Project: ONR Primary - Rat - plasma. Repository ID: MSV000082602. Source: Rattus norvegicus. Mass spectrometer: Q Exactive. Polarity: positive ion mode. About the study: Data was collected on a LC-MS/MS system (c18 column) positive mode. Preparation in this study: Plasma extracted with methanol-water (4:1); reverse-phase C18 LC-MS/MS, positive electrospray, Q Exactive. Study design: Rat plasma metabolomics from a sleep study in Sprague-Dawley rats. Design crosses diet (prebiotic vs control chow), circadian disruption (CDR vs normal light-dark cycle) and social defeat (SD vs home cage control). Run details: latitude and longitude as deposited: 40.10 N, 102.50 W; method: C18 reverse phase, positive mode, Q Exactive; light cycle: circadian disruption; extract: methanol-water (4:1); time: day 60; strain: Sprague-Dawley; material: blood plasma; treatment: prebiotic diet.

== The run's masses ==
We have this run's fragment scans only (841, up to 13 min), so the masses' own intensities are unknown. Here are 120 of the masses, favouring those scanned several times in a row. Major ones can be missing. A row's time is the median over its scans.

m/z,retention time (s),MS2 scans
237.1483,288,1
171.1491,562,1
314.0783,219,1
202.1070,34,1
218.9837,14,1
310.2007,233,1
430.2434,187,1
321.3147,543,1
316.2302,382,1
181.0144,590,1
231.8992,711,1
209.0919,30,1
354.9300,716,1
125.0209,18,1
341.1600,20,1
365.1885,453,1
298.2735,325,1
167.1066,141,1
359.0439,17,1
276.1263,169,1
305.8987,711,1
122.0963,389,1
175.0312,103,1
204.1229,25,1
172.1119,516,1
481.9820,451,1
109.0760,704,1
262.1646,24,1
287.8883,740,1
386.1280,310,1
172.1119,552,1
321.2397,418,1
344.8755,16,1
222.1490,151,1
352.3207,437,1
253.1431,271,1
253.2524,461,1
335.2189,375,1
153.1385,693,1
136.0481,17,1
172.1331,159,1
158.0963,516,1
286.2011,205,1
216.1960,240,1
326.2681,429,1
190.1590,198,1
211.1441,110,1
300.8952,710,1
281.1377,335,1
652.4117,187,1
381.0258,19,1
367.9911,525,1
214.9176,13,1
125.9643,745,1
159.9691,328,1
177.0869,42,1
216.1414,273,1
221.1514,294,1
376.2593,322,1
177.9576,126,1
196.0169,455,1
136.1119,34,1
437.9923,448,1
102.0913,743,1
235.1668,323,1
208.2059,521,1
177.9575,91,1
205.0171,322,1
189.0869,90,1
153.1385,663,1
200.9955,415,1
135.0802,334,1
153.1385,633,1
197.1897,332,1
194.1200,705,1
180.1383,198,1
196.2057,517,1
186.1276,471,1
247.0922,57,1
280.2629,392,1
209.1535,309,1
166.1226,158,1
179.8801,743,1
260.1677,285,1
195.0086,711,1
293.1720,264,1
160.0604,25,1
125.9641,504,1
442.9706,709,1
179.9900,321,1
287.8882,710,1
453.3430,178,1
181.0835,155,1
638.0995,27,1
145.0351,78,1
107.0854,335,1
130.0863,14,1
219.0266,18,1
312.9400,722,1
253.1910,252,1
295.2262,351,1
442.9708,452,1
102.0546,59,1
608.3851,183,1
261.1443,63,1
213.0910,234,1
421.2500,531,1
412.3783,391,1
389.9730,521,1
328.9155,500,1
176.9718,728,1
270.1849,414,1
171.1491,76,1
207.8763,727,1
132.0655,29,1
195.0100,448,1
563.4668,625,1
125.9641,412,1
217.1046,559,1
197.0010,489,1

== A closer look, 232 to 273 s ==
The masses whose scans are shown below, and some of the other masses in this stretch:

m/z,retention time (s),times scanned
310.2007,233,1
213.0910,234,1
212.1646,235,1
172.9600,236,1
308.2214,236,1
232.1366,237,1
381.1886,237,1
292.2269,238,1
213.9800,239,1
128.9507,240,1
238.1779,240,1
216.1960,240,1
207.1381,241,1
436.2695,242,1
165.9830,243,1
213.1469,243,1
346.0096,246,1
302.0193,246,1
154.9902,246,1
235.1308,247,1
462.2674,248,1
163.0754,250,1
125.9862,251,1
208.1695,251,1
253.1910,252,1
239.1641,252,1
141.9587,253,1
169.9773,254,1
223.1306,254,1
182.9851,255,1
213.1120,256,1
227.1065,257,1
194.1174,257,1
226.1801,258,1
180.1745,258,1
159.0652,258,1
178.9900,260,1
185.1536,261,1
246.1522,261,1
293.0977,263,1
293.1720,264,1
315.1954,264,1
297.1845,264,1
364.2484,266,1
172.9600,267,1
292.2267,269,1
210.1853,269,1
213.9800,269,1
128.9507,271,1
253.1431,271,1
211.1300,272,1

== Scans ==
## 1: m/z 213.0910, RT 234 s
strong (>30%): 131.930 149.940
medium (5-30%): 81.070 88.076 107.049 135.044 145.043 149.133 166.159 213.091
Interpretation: Ion formula probably C14H13O2+. This scan alone may not settle the call. Some main peaks are unassigned, so the spectrum may be mixed.

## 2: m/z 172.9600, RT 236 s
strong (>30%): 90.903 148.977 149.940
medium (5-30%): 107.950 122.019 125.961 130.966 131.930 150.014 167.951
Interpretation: Reads as inorganic or metal-containing ion. Confidence 0.80.

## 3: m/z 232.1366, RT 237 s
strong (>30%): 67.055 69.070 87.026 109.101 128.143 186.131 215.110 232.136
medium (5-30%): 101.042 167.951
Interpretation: [M+H]+ of C11H21NO2S; best candidate, uncertain: 2-heptyl-1,3-thiazolidine-4-carboxylic acid, CCCCCCCC1NC(C(=O)O)CS1. Confidence 0.70.
Structure candidates for C11H21NO2S [M+H]+, most likely first: 2-heptyl-1,3-thiazolidine-4-carboxylic acid, CCCCCCCC1NC(C(=O)O)CS1: 0.70 | 2-heptan-3-yl-1,3-thiazolidine-4-carboxylic acid, CCCCC(CC)C1NC(C(=O)O)CS1: 0.03 | something else: 0.27
Peaks: 67.055: C5H7+ (C6H15NO2S lost) | 69.070: C5H9+ (C6H13NO2S lost) | 87.026: C4H7S+ (C7H15NO2 lost) | 101.042: C5H9S+ (C6H13NO2 lost) | 109.101: C8H13+ (C3H9NO2S lost) | 128.143: C8H18N+ (C3H4O2S lost) | 186.131: C10H20NS+ (CH2O2 lost) | 215.110: C11H19O2S+ (NH3 lost) | 232.136: C11H22NO2S+ (precursor)

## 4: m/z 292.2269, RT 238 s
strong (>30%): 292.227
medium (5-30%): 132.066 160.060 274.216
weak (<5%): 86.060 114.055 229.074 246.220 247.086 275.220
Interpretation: Ion formula probably C18H30NO2+.

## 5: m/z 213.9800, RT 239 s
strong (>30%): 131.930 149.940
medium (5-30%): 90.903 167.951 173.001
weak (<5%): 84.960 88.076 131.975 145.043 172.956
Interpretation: Reads as inorganic or metal-containing ion. Confidence 0.80.

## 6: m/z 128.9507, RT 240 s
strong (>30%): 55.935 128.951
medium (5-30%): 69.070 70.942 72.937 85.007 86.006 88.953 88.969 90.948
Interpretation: Reads as inorganic or metal-containing ion. Confidence 0.80.

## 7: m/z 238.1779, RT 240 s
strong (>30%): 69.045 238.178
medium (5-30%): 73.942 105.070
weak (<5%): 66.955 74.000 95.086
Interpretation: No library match. No confident formula.

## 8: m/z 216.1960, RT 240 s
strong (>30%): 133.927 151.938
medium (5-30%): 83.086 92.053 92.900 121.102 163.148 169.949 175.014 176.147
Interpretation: Ion formula probably C12H26NO2+. This ion alone may not settle the call. Some main peaks are unassigned, so the spectrum may be mixed.

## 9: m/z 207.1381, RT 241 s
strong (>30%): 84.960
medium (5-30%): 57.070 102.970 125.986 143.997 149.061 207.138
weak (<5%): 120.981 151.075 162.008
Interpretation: Ion formula probably C13H19O2+. This ion alone may not settle the call. Some main peaks are unassigned, so the spectrum may be mixed.

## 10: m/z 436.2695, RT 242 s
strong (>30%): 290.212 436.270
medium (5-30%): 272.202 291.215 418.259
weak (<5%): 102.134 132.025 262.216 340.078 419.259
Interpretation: Ion C24H38NO6+, likely [M+H]+ of C24H37NO6; structure open. Confidence 0.74.
Peaks: 262.216: C17H28NO+ (C7H10O5 lost) | 290.212: C18H28NO2+ (C6H10O4 lost) | 418.259: C24H36NO5+ (H2O lost) | 436.270: C24H38NO6+ (precursor)

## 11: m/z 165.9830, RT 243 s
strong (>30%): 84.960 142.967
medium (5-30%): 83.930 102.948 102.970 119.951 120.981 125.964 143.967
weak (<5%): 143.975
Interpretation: Reads as inorganic or metal-containing ion. Confidence 0.80.

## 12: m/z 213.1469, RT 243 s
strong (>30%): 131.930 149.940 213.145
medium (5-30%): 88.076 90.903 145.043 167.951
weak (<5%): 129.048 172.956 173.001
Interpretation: Reads as inorganic or metal-containing ion. Confidence 0.80.

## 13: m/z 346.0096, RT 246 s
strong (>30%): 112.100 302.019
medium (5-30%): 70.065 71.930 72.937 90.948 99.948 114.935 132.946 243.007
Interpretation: Probably not a sample metabolite as such: iron adduct ion, FeC10H14N2O8+. Confidence 0.67.

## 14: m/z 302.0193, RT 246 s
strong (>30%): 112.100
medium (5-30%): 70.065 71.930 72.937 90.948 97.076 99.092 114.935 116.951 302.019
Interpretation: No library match. No confident formula.

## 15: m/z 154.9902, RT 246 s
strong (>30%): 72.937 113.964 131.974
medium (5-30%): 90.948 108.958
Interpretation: Reads as inorganic or metal-containing ion. Confidence 0.80.

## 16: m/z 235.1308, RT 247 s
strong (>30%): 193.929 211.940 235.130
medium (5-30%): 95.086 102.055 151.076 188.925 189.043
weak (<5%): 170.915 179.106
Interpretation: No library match. No confident formula.

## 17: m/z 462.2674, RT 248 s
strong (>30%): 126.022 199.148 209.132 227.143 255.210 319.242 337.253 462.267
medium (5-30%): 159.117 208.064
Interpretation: Ion formula probably C26H40NO4S+. Confidence 0.64.
Peaks: 126.022: C2H8NO3S+ | 159.117: C12H15+ | 199.148: C15H19+ | 208.064: C7H14NO4S+ | 209.132: C16H17+ | 227.143: C16H19O+ | 255.210: C19H27+ | 319.242: C24H31+ | 337.253: C24H33O+ (C2H7NO3S lost) | 462.267: C26H40NO4S+ (precursor)

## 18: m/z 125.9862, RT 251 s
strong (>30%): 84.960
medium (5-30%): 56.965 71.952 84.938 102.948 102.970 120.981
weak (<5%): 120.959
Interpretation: Reads as inorganic or metal-containing ion. Confidence 0.80.

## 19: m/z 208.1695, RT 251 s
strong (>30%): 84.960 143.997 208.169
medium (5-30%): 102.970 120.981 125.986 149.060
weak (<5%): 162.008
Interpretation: Ion formula probably C13H22NO+. This ion alone may not settle the call. Some main peaks are unassigned, so the spectrum may be mixed.

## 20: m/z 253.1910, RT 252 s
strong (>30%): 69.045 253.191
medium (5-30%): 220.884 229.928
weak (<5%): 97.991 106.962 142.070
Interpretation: Ion formula probably C14H25N2O2+. Confidence 0.73.
Structure candidates for C14H24N2O2 [M+H]+, most likely first: 11-imidazol-1-ylundecanoic acid, O=C(O)CCCCCCCCCCn1ccnc1: 0.13 | something else: 0.87
Peaks: 69.045: C3H5N2+ (C11H20O2 lost) | 253.191: C14H25N2O2+ (precursor)

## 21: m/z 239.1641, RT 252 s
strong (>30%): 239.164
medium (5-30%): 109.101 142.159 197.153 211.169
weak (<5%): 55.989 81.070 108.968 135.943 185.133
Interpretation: Composition C14H23O3+; not identified further. This scan alone may not settle the call. Confidence 0.96.
Peaks: 81.070: C6H9+ (C8H14O3 lost) | 109.101: C8H13+ (C6H10O3 lost) | 185.133: C14H17+ (3 H2O lost) | 197.153: C12H21O2+ (C2H2O lost) | 211.169: C13H23O2+ (CO lost) | 239.164: C14H23O3+ (precursor)

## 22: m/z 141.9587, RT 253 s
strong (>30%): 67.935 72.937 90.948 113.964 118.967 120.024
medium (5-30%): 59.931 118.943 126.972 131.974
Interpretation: Reads as inorganic or metal-containing ion. Confidence 0.80.

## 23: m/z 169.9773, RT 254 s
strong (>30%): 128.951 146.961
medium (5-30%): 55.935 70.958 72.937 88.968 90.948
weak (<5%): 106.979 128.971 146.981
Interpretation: Reads as inorganic or metal-containing ion. Confidence 0.80.

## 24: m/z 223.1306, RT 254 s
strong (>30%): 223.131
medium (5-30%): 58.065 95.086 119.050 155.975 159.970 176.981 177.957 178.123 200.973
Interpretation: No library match. No confident formula.

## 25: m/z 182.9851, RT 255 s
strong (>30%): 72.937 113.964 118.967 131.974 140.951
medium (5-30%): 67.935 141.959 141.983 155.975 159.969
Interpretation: Reads as inorganic or metal-containing ion. Confidence 0.80.

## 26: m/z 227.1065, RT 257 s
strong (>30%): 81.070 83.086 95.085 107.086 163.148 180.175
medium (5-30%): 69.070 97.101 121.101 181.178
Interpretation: Ion formula probably C15H15O2+. This scan alone may not settle the call.

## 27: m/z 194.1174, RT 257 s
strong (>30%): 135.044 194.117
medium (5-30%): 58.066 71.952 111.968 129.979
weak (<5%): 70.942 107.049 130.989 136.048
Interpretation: Ion C11H16NO2+, likely [M]+ of C11H16NO2; structure open. Confidence 0.81.
Structure candidates for C11H16NO2 [M]+, most likely first: (4-carboxyphenyl)methyl-trimethylazanium, C[N+](C)(C)Cc1ccc(C(=O)O)cc1: 0.48 | (3-carboxyphenyl)methyl-trimethylazanium, C[N+](C)(C)Cc1cccc(C(=O)O)c1: 0.03 | something else: 0.49
Peaks: 58.066: C3H8N+ (C8H8O2 lost) | 107.049: C7H7O+ (C4H9NO lost) | 135.044: C8H7O2+ (C3H9N lost) | 194.117: C11H16NO2+ (precursor)

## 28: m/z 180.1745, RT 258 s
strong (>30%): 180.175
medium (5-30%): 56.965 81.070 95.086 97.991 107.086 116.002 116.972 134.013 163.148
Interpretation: Ion C12H22N+, likely [M+H]+ of C12H21N; structure open. This scan alone may not settle the call. Confidence 0.70.
Peaks: 81.070: C6H9+ (C6H13N lost) | 95.086: C7H11+ (C5H11N lost) | 107.086: C8H11+ (C4H11N lost) | 163.148: C12H19+ (NH3 lost) | 180.175: C12H22N+ (precursor)

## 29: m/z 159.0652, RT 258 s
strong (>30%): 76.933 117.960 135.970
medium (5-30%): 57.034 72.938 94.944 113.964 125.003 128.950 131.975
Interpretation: Ion formula probably C7H11O4+. This scan alone may not settle the call. Some main peaks are unassigned, so the spectrum may be mixed.

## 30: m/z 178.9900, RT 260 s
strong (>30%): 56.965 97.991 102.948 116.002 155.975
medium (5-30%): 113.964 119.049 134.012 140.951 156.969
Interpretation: Reads as inorganic or metal-containing ion. Confidence 0.80.

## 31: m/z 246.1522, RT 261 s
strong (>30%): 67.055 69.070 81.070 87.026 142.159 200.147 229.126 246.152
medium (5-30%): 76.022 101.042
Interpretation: [M+H]+ of C12H23NO2S, probably 2-octyl-1,3-thiazolidine-4-carboxylic acid, CCCCCCCCC1NC(C(=O)O)CS1. Confidence 0.70. Likely class: Carboxylic acids and derivatives.
Structure candidates for C12H23NO2S [M+H]+, most likely first: 2-octyl-1,3-thiazolidine-4-carboxylic acid, CCCCCCCCC1NC(C(=O)O)CS1: 0.70 | something else: 0.30
Peaks: 67.055: C5H7+ (C7H17NO2S lost) | 69.070: C5H9+ (C7H15NO2S lost) | 76.022: C2H6NS+ (C10H18O2 lost) | 81.070: C6H9+ (C6H15NO2S lost) | 87.026: C4H7S+ (C8H17NO2 lost) | 101.042: C5H9S+ (C7H15NO2 lost) | 142.159: C9H20N+ (C3H4O2S lost) | 200.147: C11H22NS+ (CH2O2 lost) | 229.126: C12H21O2S+ (NH3 lost) | 246.152: C12H24NO2S+ (precursor)

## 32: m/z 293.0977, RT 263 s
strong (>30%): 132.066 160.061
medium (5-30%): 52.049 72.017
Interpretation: [M+H]+ of C10H16N2O8; best candidate, uncertain: EDTA, O=C(O)CN(CCN(CC(=O)O)CC(=O)O)CC(=O)O. Confidence 0.68. Likely class: Carboxylic acids and derivatives.
Structure candidates for C10H16N2O8 [M+H]+, most likely first: EDTA, O=C(O)CN(CCN(CC(=O)O)CC(=O)O)CC(=O)O: 0.68 | EDDS, O=C(O)CC(NCCNC(CC(=O)O)C(=O)O)C(=O)O: 0.07 | O=COCN(CCN(CC(=O)O)CC(=O)O)CC(=O)O: 0.03 | something else: 0.22
Peaks: 132.066: C5H10NO3+ (C5H7NO5 lost) | 160.061: C6H10NO4+ (C4H7NO4 lost)

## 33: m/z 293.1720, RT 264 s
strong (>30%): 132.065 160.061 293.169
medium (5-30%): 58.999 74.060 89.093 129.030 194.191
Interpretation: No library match. No confident formula.

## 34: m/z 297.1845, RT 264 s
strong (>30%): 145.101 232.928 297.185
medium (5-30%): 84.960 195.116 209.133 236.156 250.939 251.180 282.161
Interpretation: Ion formula probably C20H25O2+. Confidence 0.76.
Structure candidates for C20H26O3 [M+H-H2O]+, most likely first: Aquilarabietic acid H, C=C(C)c1ccc2c(c1)C(O)CC1C(C)(C(=O)O)CCCC21C: 0.06 | CC1=C(C(=O)O)CCC2(C)c3ccc(C(C)(C)O)cc3CCC12: 0.04 | something else: 0.90
Peaks: 145.101: C11H13+ (C9H12O2 lost) | 195.116: C15H15+ (C5H10O2 lost) | 209.133: C16H17+ (C4H8O2 lost) | 236.156: C18H20+• | 251.180: C19H23+ (CH2O2 lost) | 282.161: C19H22O2+• | 297.185: C20H25O2+ (precursor)

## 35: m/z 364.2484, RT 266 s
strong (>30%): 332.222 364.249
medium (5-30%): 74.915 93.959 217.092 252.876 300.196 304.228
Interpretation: Ion C21H34NO4+, likely [M+H]+ of C21H33NO4; structure open. Confidence 0.83.
Peaks: 300.196: C19H26NO2+ | 332.222: C20H30NO3+ (CH4O lost) | 364.249: C21H34NO4+ (precursor)

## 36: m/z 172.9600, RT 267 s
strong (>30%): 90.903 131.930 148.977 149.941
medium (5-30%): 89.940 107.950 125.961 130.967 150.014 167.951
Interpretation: Reads as inorganic or metal-containing ion. Confidence 0.80.

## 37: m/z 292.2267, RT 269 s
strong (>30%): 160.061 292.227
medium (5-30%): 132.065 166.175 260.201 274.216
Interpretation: Ion formula probably C18H30NO2+. This scan alone may not settle the call.

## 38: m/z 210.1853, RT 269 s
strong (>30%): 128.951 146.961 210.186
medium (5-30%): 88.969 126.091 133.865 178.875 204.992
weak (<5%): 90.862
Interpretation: Reads as inorganic or metal-containing ion. Confidence 0.80.

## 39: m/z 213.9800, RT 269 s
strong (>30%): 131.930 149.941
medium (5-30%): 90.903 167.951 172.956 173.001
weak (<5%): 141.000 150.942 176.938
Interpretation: Reads as inorganic or metal-containing ion. Confidence 0.80.

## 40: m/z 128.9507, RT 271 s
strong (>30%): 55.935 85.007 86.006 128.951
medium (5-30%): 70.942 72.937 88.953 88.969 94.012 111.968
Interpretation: Reads as inorganic or metal-containing ion. Confidence 0.80.

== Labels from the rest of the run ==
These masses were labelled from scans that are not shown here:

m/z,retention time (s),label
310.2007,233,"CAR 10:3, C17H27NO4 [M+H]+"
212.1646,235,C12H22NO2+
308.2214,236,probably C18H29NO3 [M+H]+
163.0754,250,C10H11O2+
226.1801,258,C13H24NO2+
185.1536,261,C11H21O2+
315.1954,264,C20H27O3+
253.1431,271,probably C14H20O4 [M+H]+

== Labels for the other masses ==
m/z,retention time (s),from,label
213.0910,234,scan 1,tentatively C14H13O2+ (the spectrum may be mixed)
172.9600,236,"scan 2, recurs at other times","probably an inorganic or metal-containing ion (perhaps background, or a peak's tail)"
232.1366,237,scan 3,"tentatively 2-heptyl-1,3-thiazolidine-4-carboxylic acid, C11H21NO2S [M+H]+"
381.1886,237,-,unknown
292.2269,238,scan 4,tentatively C18H30NO2+
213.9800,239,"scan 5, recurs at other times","probably an inorganic or metal-containing ion (perhaps background, or a peak's tail)"
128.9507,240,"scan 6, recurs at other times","probably an inorganic or metal-containing ion (perhaps background, or a peak's tail)"
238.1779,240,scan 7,unknown
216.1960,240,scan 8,tentatively C12H26NO2+ (the spectrum may be mixed)
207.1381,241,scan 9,tentatively C13H19O2+ (the spectrum may be mixed)
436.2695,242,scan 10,probably C24H37NO6 [M+H]+
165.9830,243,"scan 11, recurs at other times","probably an inorganic or metal-containing ion (perhaps background, or a peak's tail)"
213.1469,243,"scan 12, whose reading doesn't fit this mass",unknown
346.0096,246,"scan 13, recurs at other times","probably an iron adduct ion (perhaps background, or a peak's tail)"
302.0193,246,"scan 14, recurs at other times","unknown (perhaps background, or a peak's tail)"
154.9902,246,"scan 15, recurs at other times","probably an inorganic or metal-containing ion (perhaps background, or a peak's tail)"
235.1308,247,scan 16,unknown
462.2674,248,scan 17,tentatively C26H40NO4S+
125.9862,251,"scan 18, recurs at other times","probably an inorganic or metal-containing ion (perhaps background, or a peak's tail)"
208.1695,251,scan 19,tentatively C13H22NO+ (the spectrum may be mixed)
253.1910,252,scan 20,tentatively C14H25N2O2+
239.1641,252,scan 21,probably C14H23O3+
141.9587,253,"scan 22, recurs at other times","probably an inorganic or metal-containing ion (perhaps background, or a peak's tail)"
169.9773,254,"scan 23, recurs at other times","probably an inorganic or metal-containing ion (perhaps background, or a peak's tail)"
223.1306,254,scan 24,unknown
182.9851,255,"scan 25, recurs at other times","probably an inorganic or metal-containing ion (perhaps background, or a peak's tail)"
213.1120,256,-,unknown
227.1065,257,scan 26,tentatively C15H15O2+
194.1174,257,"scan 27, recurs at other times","probably C11H16NO2 [M]+ (perhaps background, or a peak's tail)"
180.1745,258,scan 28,probably C12H21N [M+H]+
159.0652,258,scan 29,tentatively C7H11O4+ (the spectrum may be mixed)
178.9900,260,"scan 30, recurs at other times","probably an inorganic or metal-containing ion (perhaps background, or a peak's tail)"
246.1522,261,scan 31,"likely 2-octyl-1,3-thiazolidine-4-carboxylic acid, C12H23NO2S [M+H]+"
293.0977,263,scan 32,"tentatively EDTA, C10H16N2O8 [M+H]+, usually a lab contaminant"
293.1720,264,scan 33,unknown
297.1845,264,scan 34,tentatively C20H25O2+
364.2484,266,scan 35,probably C21H33NO4 [M+H]+
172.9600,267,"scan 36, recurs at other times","probably an inorganic or metal-containing ion (perhaps background, or a peak's tail)"
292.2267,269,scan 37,tentatively C18H30NO2+
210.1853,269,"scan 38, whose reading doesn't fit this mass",unknown
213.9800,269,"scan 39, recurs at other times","probably an inorganic or metal-containing ion (perhaps background, or a peak's tail)"
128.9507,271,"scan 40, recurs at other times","probably an inorganic or metal-containing ion (perhaps background, or a peak's tail)"
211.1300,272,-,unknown